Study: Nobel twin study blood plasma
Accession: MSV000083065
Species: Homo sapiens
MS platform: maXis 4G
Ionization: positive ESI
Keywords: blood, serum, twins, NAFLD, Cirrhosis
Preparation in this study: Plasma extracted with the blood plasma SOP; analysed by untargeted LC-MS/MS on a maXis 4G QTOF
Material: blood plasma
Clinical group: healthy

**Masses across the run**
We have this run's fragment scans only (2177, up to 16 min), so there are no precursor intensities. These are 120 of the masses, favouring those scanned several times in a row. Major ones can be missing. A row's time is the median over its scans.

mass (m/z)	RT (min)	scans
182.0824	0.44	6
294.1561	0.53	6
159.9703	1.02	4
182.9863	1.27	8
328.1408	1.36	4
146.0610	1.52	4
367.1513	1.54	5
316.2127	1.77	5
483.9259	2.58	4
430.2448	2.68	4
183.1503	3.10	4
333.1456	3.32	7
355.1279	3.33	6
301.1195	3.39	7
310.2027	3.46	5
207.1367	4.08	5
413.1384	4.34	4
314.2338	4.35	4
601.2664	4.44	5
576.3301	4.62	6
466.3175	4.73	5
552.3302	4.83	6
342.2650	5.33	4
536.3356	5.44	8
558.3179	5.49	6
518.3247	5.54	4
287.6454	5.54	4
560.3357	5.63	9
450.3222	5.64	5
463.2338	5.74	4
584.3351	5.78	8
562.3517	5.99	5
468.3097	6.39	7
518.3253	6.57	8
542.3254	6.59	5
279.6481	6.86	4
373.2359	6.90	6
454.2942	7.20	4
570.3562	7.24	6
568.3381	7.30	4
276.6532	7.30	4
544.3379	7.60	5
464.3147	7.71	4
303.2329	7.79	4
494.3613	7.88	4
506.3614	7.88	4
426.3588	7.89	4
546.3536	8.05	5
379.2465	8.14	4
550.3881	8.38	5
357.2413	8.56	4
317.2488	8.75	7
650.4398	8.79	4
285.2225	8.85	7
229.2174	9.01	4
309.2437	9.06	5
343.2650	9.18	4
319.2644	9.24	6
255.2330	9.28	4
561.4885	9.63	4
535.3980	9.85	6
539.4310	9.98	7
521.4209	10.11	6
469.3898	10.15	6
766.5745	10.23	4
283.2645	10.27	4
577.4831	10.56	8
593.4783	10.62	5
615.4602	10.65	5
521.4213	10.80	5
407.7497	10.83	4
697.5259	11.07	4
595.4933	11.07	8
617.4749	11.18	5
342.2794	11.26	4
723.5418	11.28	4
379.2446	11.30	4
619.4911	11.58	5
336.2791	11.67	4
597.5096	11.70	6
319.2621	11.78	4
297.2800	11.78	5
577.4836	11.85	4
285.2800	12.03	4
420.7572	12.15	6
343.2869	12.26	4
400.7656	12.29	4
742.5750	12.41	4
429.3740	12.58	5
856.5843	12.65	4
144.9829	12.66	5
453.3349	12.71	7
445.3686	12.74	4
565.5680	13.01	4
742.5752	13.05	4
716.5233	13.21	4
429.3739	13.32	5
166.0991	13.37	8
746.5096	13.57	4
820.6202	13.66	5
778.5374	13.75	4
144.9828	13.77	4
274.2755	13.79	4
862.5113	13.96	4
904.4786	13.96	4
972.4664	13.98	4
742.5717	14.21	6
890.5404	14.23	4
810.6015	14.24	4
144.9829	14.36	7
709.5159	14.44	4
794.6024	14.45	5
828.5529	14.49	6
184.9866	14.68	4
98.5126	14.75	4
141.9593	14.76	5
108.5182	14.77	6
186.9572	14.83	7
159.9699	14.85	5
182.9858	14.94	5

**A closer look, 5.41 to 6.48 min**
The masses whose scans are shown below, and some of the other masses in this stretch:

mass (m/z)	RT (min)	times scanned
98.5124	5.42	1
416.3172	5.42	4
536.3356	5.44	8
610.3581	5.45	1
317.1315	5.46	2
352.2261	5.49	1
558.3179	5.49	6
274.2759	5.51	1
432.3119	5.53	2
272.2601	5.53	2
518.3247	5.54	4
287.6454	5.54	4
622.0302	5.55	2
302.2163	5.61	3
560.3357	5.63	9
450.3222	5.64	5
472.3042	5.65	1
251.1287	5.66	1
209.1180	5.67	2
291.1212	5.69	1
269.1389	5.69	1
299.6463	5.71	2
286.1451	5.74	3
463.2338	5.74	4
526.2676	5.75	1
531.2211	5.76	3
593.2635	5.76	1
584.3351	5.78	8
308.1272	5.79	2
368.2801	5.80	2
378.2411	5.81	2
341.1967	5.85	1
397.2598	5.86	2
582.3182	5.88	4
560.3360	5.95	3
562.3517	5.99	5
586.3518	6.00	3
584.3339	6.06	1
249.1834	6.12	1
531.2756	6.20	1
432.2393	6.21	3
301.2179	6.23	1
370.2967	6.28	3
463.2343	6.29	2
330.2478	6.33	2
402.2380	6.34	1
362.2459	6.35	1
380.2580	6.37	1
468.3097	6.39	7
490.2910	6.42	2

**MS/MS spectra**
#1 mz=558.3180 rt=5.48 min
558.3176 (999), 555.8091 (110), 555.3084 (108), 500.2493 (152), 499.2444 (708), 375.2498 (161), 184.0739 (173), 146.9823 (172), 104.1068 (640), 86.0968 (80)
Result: [M+Na]+ of PC 18:1, C26H50NO8P. (p = 0.92).
Peak formulas, by exact mass: 558.3176 = precursor; 499.2444 = C23H41NaO8P+ (loss of C3H9N); 146.9823 = C2H5NaO4P+; 104.1068 = C5H14NO+; 86.0968 = C5H12N+

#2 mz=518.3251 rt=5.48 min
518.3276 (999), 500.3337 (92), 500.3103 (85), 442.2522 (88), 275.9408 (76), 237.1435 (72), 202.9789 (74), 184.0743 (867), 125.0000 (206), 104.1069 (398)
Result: Appears at about the same time as scan 1, and together they fit one molecule, C26H50NO8P, as [M+Na]+ there and [M+H-H2O]+ here. Without that clue: lysophosphatidylcholine; LPC 18:3; C26H48NO7P; [M+H]+.
Peak formulas, by exact mass: 518.3276 = precursor; 442.2522 = C23H39O6P+•; 184.0743 = C5H15NO4P+; 125.0000 = C2H6O4P+; 104.1069 = C5H14NO+

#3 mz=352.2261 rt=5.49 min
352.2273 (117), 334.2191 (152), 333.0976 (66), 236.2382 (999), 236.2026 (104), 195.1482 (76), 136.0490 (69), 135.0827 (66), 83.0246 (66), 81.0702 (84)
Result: Ion formula C16H35NO5P+; adduct and structure open. Much of the strong signal is not assigned to this ion.

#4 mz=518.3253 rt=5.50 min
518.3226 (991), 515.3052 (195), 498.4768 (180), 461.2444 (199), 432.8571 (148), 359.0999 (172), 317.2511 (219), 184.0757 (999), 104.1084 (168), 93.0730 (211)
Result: Elutes with scan 1, and together they fit one molecule, C26H50NO8P, as [M+Na]+ there and [M+H-H2O]+ here. Without that clue: LPC 18:3, C26H48NO7P, [M+H]+; lysophosphatidylcholine by its class-specific fragments.
Peak formulas, by exact mass: 518.3226 = precursor; 184.0757 = C12H10NO+; 104.1084 = C5H14NO+

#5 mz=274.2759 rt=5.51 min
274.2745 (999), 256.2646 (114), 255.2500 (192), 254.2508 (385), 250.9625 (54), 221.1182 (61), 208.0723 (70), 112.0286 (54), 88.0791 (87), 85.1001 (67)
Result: Best ion formula, uncertain: C16H36NO2+. A better scan would help confirm this.

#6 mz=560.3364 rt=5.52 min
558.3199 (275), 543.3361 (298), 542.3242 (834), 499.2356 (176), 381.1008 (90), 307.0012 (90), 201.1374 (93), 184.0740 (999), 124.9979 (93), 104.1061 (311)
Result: Ion formula C28H51NO8P+; adduct and structure open. (p = 0.94). Likely class: Glycerophospholipids.
Peak formulas, by exact mass: 543.3361 = C28H50NO7P+•; 542.3242 = C28H49NO7P+ (loss of H2O); 184.0740 = C5H15NO4P+

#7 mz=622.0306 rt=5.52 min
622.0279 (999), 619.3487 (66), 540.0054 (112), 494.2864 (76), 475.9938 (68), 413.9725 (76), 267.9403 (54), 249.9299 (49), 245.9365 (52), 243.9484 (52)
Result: Formula: undetermined. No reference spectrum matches.

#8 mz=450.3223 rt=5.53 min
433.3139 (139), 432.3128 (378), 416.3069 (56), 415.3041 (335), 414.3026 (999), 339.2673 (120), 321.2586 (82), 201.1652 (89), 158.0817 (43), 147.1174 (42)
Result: C26H43NO5, seen as [M+H]+. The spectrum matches Glycoursodeoxycholic acid, CC(CCC(=O)NCC(=O)O)C1CCC2C3C(O)CC4CC(O)CCC4(C)C3CCC12C (MSI level 2). Compound class: Lipids and lipid-like molecules > Steroids and steroid derivatives.
Peak formulas, by exact mass: 432.3128 = C26H42NO4+ (loss of H2O); 414.3026 = C26H40NO3+ (loss of 2 H2O); 321.2586 = C24H33+; 201.1652 = C15H21+; 158.0817 = C7H12NO3+ (piece *C(C)CCC(=O)NCC(=O)O); 147.1174 = C11H15+

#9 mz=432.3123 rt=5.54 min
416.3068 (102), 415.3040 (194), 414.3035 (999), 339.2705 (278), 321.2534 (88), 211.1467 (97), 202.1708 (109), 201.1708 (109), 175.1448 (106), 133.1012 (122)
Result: Ion formula C26H42NO4+; adduct and structure open. (p = 1.00).
Peak formulas, by exact mass: 414.3035 = C26H40NO3+ (loss of H2O); 339.2705 = C24H35O+ (loss of C2H7NO3); 133.1012 = C10H13+

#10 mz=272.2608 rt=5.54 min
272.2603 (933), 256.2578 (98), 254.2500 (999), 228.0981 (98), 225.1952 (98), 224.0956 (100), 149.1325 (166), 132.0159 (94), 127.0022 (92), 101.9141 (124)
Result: Ion formula C16H34NO2+; adduct and structure open. A better scan would help confirm this. (p = 0.95).
Peak formulas, by exact mass: 272.2603 = precursor; 254.2500 = C16H32NO+ (loss of H2O); 149.1325 = C11H17+

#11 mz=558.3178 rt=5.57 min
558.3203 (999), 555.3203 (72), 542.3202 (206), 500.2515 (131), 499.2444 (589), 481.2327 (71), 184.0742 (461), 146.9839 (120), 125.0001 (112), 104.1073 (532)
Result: Probably PC 18:1, C26H50NO8P, as [M+Na]+. (p = 0.79).
Peak formulas, by exact mass: 558.3203 = precursor; 499.2444 = C23H41NaO8P+ (loss of C3H9N); 146.9839 = C4H4O4P+; 104.1073 = C5H14NO+

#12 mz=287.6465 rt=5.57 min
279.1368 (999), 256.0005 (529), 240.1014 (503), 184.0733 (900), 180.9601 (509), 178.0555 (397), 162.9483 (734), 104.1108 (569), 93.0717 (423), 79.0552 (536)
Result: Small ions: 79.0552 C6H7+. Formula: undetermined. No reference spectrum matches.

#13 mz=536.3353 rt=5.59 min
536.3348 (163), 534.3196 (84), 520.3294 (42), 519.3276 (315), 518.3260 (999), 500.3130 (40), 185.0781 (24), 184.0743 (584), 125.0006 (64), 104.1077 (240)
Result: Comes out with scan 1, and the two masses fit one molecule, C26H50NO8P, as [M+Na]+ there and [M+H]+ here. That would make the ion C26H51NO8P+.
Peak formulas, by exact mass: 536.3348 = precursor; 518.3260 = C26H49NO7P+ (loss of H2O); 500.3130 = C26H47NO6P+ (loss of 2 H2O); 184.0743 = C5H15NO4P+; 125.0006 = C2H6O4P+; 104.1077 = C5H14NO+

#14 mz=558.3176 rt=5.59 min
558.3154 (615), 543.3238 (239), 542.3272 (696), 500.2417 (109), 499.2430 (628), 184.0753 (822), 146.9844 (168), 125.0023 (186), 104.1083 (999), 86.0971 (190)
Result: Probably PC 18:1, C26H50NO8P, as [M+Na]+. (p = 0.81).
Peak formulas, by exact mass: 558.3154 = precursor; 500.2417 = C22H40NNaO8P+ (loss of C4H10); 499.2430 = C23H41NaO8P+ (loss of C3H9N); 146.9844 = C4H4O4P+; 104.1083 = C5H14NO+; 86.0971 = C5H12N+

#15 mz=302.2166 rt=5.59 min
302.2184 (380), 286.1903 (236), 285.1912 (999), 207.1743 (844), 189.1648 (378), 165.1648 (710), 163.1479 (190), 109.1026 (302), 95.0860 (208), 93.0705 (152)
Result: Ion formula C16H32NO2S+; adduct and structure open. (p = 0.97).
Peak formulas, by exact mass: 302.2184 = precursor; 285.1912 = C16H29O2S+ (loss of NH3); 207.1743 = C14H23O+; 189.1648 = C14H21+; 165.1648 = C12H21+ (loss of C4H11NO2S); 163.1479 = C12H19+; 109.1026 = C8H13+ (loss of C8H19NO2S); 95.0860 = C7H11+; 93.0705 = C7H9+

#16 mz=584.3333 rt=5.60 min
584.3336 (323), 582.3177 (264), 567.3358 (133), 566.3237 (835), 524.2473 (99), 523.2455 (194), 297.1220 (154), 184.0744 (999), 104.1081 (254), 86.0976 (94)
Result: Likely formula C30H50NO8P ([M+H]+, ion C30H51NO8P+). (p = 0.90). Likely class: Glycerophospholipids.
Peak formulas, by exact mass: 584.3336 = precursor; 567.3358 = C30H50NO7P+•; 566.3237 = C30H49NO7P+ (loss of H2O); 184.0744 = C5H15NO4P+; 104.1081 = C5H14NO+; 86.0976 = C5H12N+

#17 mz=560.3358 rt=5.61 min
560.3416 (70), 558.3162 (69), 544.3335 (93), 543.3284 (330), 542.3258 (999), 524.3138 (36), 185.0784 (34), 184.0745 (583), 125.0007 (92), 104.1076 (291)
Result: Probably LPC 20:4;O, C28H50NO8P, as [M+H]+. (p = 0.81).
Peak formulas, by exact mass: 560.3416 = precursor; 542.3258 = C28H49NO7P+ (loss of H2O); 184.0745 = C5H15NO4P+; 125.0007 = C2H6O4P+; 104.1076 = C5H14NO+

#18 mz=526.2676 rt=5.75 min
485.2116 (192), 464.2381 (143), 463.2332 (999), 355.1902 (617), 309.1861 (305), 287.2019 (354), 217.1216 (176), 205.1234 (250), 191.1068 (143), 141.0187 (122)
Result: Best ion formula, uncertain: C26H40NO10+. Another ion of the same compound would help confirm this. (p = 0.74).
Peak formulas, by exact mass: 463.2332 = C25H35O8+ (loss of CH5NO2); 287.2019 = C19H27O2+; 205.1234 = C13H17O2+; 191.1068 = C12H15O2+; 141.0187 = C6H5O4+

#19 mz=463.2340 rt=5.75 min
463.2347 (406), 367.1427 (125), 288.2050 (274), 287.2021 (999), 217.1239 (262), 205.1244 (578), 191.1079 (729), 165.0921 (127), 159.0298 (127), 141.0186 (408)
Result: Ion formula C25H35O8+; adduct and structure open. (p = 0.98).
Peak formulas, by exact mass: 463.2347 = precursor; 367.1427 = C18H23O8+ (loss of C7H12); 287.2021 = C19H27O2+ (loss of C6H8O6); 217.1239 = C14H17O2+; 205.1244 = C13H17O2+; 191.1079 = C12H15O2+; 165.0921 = C10H13O2+; 159.0298 = C6H7O5+; 141.0186 = C6H5O4+

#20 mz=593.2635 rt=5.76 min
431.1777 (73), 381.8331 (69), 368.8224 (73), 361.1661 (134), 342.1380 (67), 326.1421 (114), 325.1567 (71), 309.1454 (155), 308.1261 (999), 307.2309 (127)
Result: Ion formula C34H38N2NaO6+; adduct and structure open. A better scan would help confirm this. (p = 0.94).
Peak formulas, by exact mass: 326.1421 = C19H20NO4+; 308.1261 = C17H19NNaO3+; 307.2309 = C22H29N+•

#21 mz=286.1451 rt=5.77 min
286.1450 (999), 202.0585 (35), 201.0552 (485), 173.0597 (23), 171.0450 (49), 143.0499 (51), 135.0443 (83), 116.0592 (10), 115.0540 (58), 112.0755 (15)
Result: Level 2: Piperine | C17H19NO3 | [M+H]+ | O1COc2ccc(C=CC=CC(=O)N3CCCCC3)cc21. Compound class: Alkaloids and derivatives.
Peak formulas, by exact mass: 286.1450 = precursor; 201.0552 = C12H9O3+ (piece *C(=O)C=CC=Cc1ccc2c(c1)OCO2); 173.0597 = C11H9O2+ (piece *C=CC=Cc1ccc2c(c1)OCO2); 171.0450 = C11H7O2+ (loss of C6H13NO); 143.0499 = C10H7O+ (loss of C7H13NO2); 135.0443 = C8H7O2+ (loss of C9H13NO); 115.0540 = C9H7+ (loss of C8H13NO3); 112.0755 = C6H10NO+ (piece *C(=O)N1CCCCC1)

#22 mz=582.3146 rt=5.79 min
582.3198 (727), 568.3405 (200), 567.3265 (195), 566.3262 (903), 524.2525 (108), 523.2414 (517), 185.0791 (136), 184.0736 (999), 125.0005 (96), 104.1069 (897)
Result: Best ion formula, uncertain: C28H50NNaO8P+. Another ion of the same compound would help confirm this. (p = 0.73).
Peak formulas, by exact mass: 582.3198 = precursor; 524.2525 = C25H42NaO8P+•; 104.1069 = C5H14NO+

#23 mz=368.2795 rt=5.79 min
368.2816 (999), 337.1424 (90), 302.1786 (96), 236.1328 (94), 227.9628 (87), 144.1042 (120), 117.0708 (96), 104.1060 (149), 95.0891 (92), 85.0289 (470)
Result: Best ion formula, uncertain: C21H38NO4+.

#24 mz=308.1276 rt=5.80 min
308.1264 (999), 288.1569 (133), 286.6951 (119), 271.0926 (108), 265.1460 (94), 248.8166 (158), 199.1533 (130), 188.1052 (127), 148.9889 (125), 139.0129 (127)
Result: Appears at about the same time as scan 21, and together they fit one molecule, C17H19NO3, as [M+H]+ there and [M+Na]+ here. That would make the ion C17H19NNaO3+.

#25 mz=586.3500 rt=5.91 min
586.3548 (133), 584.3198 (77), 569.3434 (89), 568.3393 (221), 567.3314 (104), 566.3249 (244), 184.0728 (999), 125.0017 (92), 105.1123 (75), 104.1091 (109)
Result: Tentatively the lipid PC 22:4 (C30H52NO8P, [M+H]+). A better scan would help confirm this. (p = 0.68).
Peak formulas, by exact mass: 586.3548 = precursor; 568.3393 = C30H51NO7P+ (loss of H2O); 567.3314 = C30H50NO7P+•

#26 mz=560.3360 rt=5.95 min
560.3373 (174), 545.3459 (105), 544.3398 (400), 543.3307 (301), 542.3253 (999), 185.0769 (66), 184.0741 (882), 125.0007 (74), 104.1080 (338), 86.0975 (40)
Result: Probably LPC 20:4;O, C28H50NO8P, as [M+H]+. (p = 0.81).
Peak formulas, by exact mass: 560.3373 = precursor; 542.3253 = C28H49NO7P+ (loss of H2O); 184.0741 = C5H15NO4P+; 125.0007 = C2H6O4P+; 104.1080 = C5H14NO+; 86.0975 = C5H12N+

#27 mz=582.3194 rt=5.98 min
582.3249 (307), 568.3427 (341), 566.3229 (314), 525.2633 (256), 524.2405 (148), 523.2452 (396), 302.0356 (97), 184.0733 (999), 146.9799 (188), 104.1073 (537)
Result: Elutes with scan 26, and together they fit one molecule, C28H50NO8P, as [M+H]+ there and [M+Na]+ here. That would make the ion C28H50NNaO8P+.
Peak formulas, by exact mass: 582.3249 = precursor; 525.2633 = C25H43NaO8P+ (loss of C3H7N); 524.2405 = C24H40NNaO8P+ (loss of C4H10); 523.2452 = C25H41NaO8P+ (loss of C3H9N); 104.1073 = C5H14NO+

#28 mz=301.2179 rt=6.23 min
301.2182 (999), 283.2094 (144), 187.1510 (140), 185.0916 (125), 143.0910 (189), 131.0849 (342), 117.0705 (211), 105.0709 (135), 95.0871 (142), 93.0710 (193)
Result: Ion formula C20H29O2+; adduct and structure open.

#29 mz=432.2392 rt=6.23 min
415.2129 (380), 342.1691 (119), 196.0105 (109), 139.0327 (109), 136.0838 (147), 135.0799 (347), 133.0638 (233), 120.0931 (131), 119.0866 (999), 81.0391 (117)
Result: Best ion formula, uncertain: C24H34NO6+. (p = 0.61).
Peak formulas, by exact mass: 415.2129 = C24H31O6+ (loss of NH3); 120.0931 = C9H12+•; 119.0866 = C9H11+

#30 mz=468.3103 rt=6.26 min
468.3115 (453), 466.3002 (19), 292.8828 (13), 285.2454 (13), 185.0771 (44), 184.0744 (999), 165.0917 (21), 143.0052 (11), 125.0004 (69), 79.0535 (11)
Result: Ion formula C22H47NO7P+; adduct and structure open. (p = 1.00). Likely class: Glycerophospholipids.
Peak formulas, by exact mass: 468.3115 = precursor; 184.0744 = C5H15NO4P+; 125.0004 = C2H6O4P+

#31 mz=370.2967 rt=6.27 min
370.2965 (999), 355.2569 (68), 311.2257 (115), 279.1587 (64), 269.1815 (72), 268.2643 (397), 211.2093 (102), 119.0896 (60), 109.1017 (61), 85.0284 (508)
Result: Ion formula C21H40NO4+; adduct and structure open. (p = 0.95).
Peak formulas, by exact mass: 370.2965 = precursor; 268.2643 = C17H34NO+ (loss of C4H6O3); 109.1017 = C8H13+; 85.0284 = C4H5O2+

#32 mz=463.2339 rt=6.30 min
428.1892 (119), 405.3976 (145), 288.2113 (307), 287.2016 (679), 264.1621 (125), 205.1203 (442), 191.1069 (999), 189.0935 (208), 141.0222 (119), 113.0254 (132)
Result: Best ion formula, uncertain: C25H35O8+. A better scan would help confirm this.

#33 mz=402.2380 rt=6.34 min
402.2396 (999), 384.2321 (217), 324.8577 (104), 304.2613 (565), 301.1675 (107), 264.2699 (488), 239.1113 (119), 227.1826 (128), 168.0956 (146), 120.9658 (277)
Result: Tentatively the lipid SPBP 18:1;O2 (C18H38NO5P, [M+Na]+).

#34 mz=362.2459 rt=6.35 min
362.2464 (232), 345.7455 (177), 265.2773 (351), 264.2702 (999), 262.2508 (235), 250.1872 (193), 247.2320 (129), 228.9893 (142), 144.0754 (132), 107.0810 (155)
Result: Tentatively the lipid SPBP 18:1;O2 (C18H38NO5P, [M+H-H2O]+).

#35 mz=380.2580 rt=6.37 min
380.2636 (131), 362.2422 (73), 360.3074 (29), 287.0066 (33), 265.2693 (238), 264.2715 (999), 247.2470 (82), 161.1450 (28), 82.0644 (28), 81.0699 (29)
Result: Elutes with scan 33, and together they fit one molecule, C18H38NO5P, as [M+Na]+ there and [M+H]+ here. So this ion is probably C18H39NO5P+.

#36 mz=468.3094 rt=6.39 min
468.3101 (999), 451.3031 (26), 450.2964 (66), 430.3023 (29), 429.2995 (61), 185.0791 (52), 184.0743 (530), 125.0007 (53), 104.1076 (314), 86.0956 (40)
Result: [M+H]+ of LPC 14:0, C22H46NO7P (rule-based lipid annotation).
Peak formulas, by exact mass: 468.3101 = precursor; 429.2995 = C20H46O7P+ (loss of C2HN); 184.0743 = C5H15NO4P+; 125.0007 = C2H6O4P+; 104.1076 = C5H14NO+

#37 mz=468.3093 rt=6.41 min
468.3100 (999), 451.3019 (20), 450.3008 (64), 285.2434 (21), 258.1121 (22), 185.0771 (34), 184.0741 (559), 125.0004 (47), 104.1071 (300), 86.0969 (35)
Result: Fragments are those of a lysophosphatidylcholine. Mass fits LPC 14:0, C22H46NO7P, as [M+H]+.
Peak formulas, by exact mass: 468.3100 = precursor; 450.3008 = C22H45NO6P+ (loss of H2O); 184.0741 = C5H15NO4P+; 125.0004 = C2H6O4P+; 104.1071 = C5H14NO+; 86.0969 = C5H12N+

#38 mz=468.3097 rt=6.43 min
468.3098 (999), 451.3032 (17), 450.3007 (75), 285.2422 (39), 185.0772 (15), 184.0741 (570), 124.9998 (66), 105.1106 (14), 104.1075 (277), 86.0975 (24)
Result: LPC 14:0, C22H46NO7P, [M+H]+; lysophosphatidylcholine by its class-specific fragments. The spectrum gives chain length, not branching or attachment site.
Peak formulas, by exact mass: 468.3098 = precursor; 450.3007 = C22H45NO6P+ (loss of H2O); 285.2422 = C17H33O3+ (loss of C5H14NO4P); 184.0741 = C5H15NO4P+; 124.9998 = C2H6O4P+; 104.1075 = C5H14NO+; 86.0975 = C5H12N+

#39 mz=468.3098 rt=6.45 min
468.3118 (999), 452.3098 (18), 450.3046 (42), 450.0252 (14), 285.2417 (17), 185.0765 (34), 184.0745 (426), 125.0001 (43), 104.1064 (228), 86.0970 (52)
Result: [M+H]+ of LPC 14:0, C22H46NO7P (rule-based lipid annotation). The spectrum gives chain length, not branching or attachment site.
Peak formulas, by exact mass: 468.3118 = precursor; 184.0745 = C5H15NO4P+; 125.0001 = C2H6O4P+; 86.0970 = C5H12N+

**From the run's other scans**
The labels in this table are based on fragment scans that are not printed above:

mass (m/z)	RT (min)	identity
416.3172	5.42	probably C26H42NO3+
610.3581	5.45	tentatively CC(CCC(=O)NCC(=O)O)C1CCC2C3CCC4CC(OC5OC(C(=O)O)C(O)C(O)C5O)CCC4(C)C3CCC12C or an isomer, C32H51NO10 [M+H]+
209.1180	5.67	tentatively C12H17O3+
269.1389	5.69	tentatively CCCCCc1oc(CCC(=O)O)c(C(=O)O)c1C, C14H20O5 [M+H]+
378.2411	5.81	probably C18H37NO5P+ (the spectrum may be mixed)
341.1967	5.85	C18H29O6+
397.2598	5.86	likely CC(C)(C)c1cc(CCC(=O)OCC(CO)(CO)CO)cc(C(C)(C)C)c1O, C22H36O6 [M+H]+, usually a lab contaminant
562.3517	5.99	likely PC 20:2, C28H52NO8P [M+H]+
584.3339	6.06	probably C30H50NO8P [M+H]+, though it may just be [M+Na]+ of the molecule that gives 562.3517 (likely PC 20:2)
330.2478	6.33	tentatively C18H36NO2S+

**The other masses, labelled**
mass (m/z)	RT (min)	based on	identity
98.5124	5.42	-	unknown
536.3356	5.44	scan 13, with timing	probably [M+H]+ of the molecule that gives 558.3179 (PC 18:1)
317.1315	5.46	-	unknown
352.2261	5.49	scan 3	probably C16H35NO5P+ (the spectrum may be mixed)
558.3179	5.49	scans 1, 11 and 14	PC 18:1, C26H50NO8P [M+Na]+
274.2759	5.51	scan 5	tentatively C16H36NO2+
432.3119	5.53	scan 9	C26H42NO4+
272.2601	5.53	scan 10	probably C16H34NO2+
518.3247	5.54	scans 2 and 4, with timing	LPC 18:3, C26H48NO7P [M+H]+, though it may just be [M+H-H2O]+ of the molecule that gives 558.3179 (PC 18:1)
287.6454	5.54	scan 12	unknown
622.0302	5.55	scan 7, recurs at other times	unknown (perhaps background, or a peak's tail)
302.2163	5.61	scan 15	C16H32NO2S+
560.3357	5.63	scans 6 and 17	likely LPC 20:4;O, C28H50NO8P [M+H]+
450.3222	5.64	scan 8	putatively Glycoursodeoxycholic acid, C26H43NO5 [M+H]+
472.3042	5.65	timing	probably [M+Na]+ of the molecule that gives 450.3222 (putatively Glycoursodeoxycholic acid)
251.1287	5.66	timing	probably [M+H-H2O]+ of the molecule that gives 269.1389 (tentatively CCCCCc1oc(CCC(=O)O)c(C(=O)O)c1C)
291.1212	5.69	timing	probably [M+Na]+ of the molecule that gives 269.1389 (tentatively CCCCCc1oc(CCC(=O)O)c(C(=O)O)c1C)
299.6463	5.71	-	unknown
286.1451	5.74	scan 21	putatively Piperine, C17H19NO3 [M+H]+
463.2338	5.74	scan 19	C25H35O8+
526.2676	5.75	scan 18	tentatively C26H40NO10+
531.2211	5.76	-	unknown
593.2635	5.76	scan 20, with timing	probably [2M+Na]+ of the molecule that gives 286.1451 (putatively Piperine)
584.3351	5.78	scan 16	probably C30H50NO8P [M+H]+
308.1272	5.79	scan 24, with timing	probably [M+Na]+ of the molecule that gives 286.1451 (putatively Piperine)
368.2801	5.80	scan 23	tentatively C21H38NO4+
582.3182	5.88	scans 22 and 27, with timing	probably [M+Na]+ of the molecule that gives 560.3360 (likely LPC 20:4;O)
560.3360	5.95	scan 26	likely LPC 20:4;O, C28H50NO8P [M+H]+
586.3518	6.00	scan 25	tentatively PC 22:4, C30H52NO8P [M+H]+
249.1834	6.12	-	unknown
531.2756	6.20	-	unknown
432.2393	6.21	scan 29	tentatively C24H34NO6+
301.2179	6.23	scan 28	probably C20H29O2+
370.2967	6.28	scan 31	C21H40NO4+
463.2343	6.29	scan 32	tentatively C25H35O8+
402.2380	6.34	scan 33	tentatively SPBP 18:1;O2, C18H38NO5P [M+Na]+
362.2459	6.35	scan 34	tentatively SPBP 18:1;O2, C18H38NO5P [M+H-H2O]+
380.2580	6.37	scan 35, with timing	probably [M+H]+ of the molecule that gives 402.2380 (tentatively SPBP 18:1;O2)
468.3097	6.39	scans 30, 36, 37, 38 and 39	LPC 14:0, C22H46NO7P [M+H]+
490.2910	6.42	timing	probably [M+Na]+ of the molecule that gives 468.3097 (LPC 14:0)

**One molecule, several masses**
- At 5.49 min, 2 masses probably come from one molecule, PC 18:1 (C26H50NO8P): 558.3179 [M+Na]+ and 536.3356 [M+H]+.
- At 5.64 min, 2 masses probably come from one molecule, putatively Glycoursodeoxycholic acid (C26H43NO5): 450.3222 [M+H]+ and 472.3042 [M+Na]+.
- At 5.69 min, 3 masses probably come from one molecule, tentatively CCCCCc1oc(CCC(=O)O)c(C(=O)O)c1C (C14H20O5): 269.1389 [M+H]+, 291.1212 [M+Na]+ and 251.1287 [M+H-H2O]+.
- At 5.74 min, 3 masses probably come from one molecule, putatively Piperine (C17H19NO3): 286.1451 [M+H]+, 308.1272 [M+Na]+ and 593.2635 [2M+Na]+.
- At 5.95 min, 2 masses probably come from one molecule, likely LPC 20:4;O (C28H50NO8P): 560.3360 [M+H]+ and 582.3182 [M+Na]+.
- At 6.34 min, 2 masses probably come from one molecule, tentatively SPBP 18:1;O2 (C18H38NO5P): 402.2380 [M+Na]+ and 380.2580 [M+H]+.
- At 6.39 min, 2 masses probably come from one molecule, LPC 14:0 (C22H46NO7P): 468.3097 [M+H]+ and 490.2910 [M+Na]+.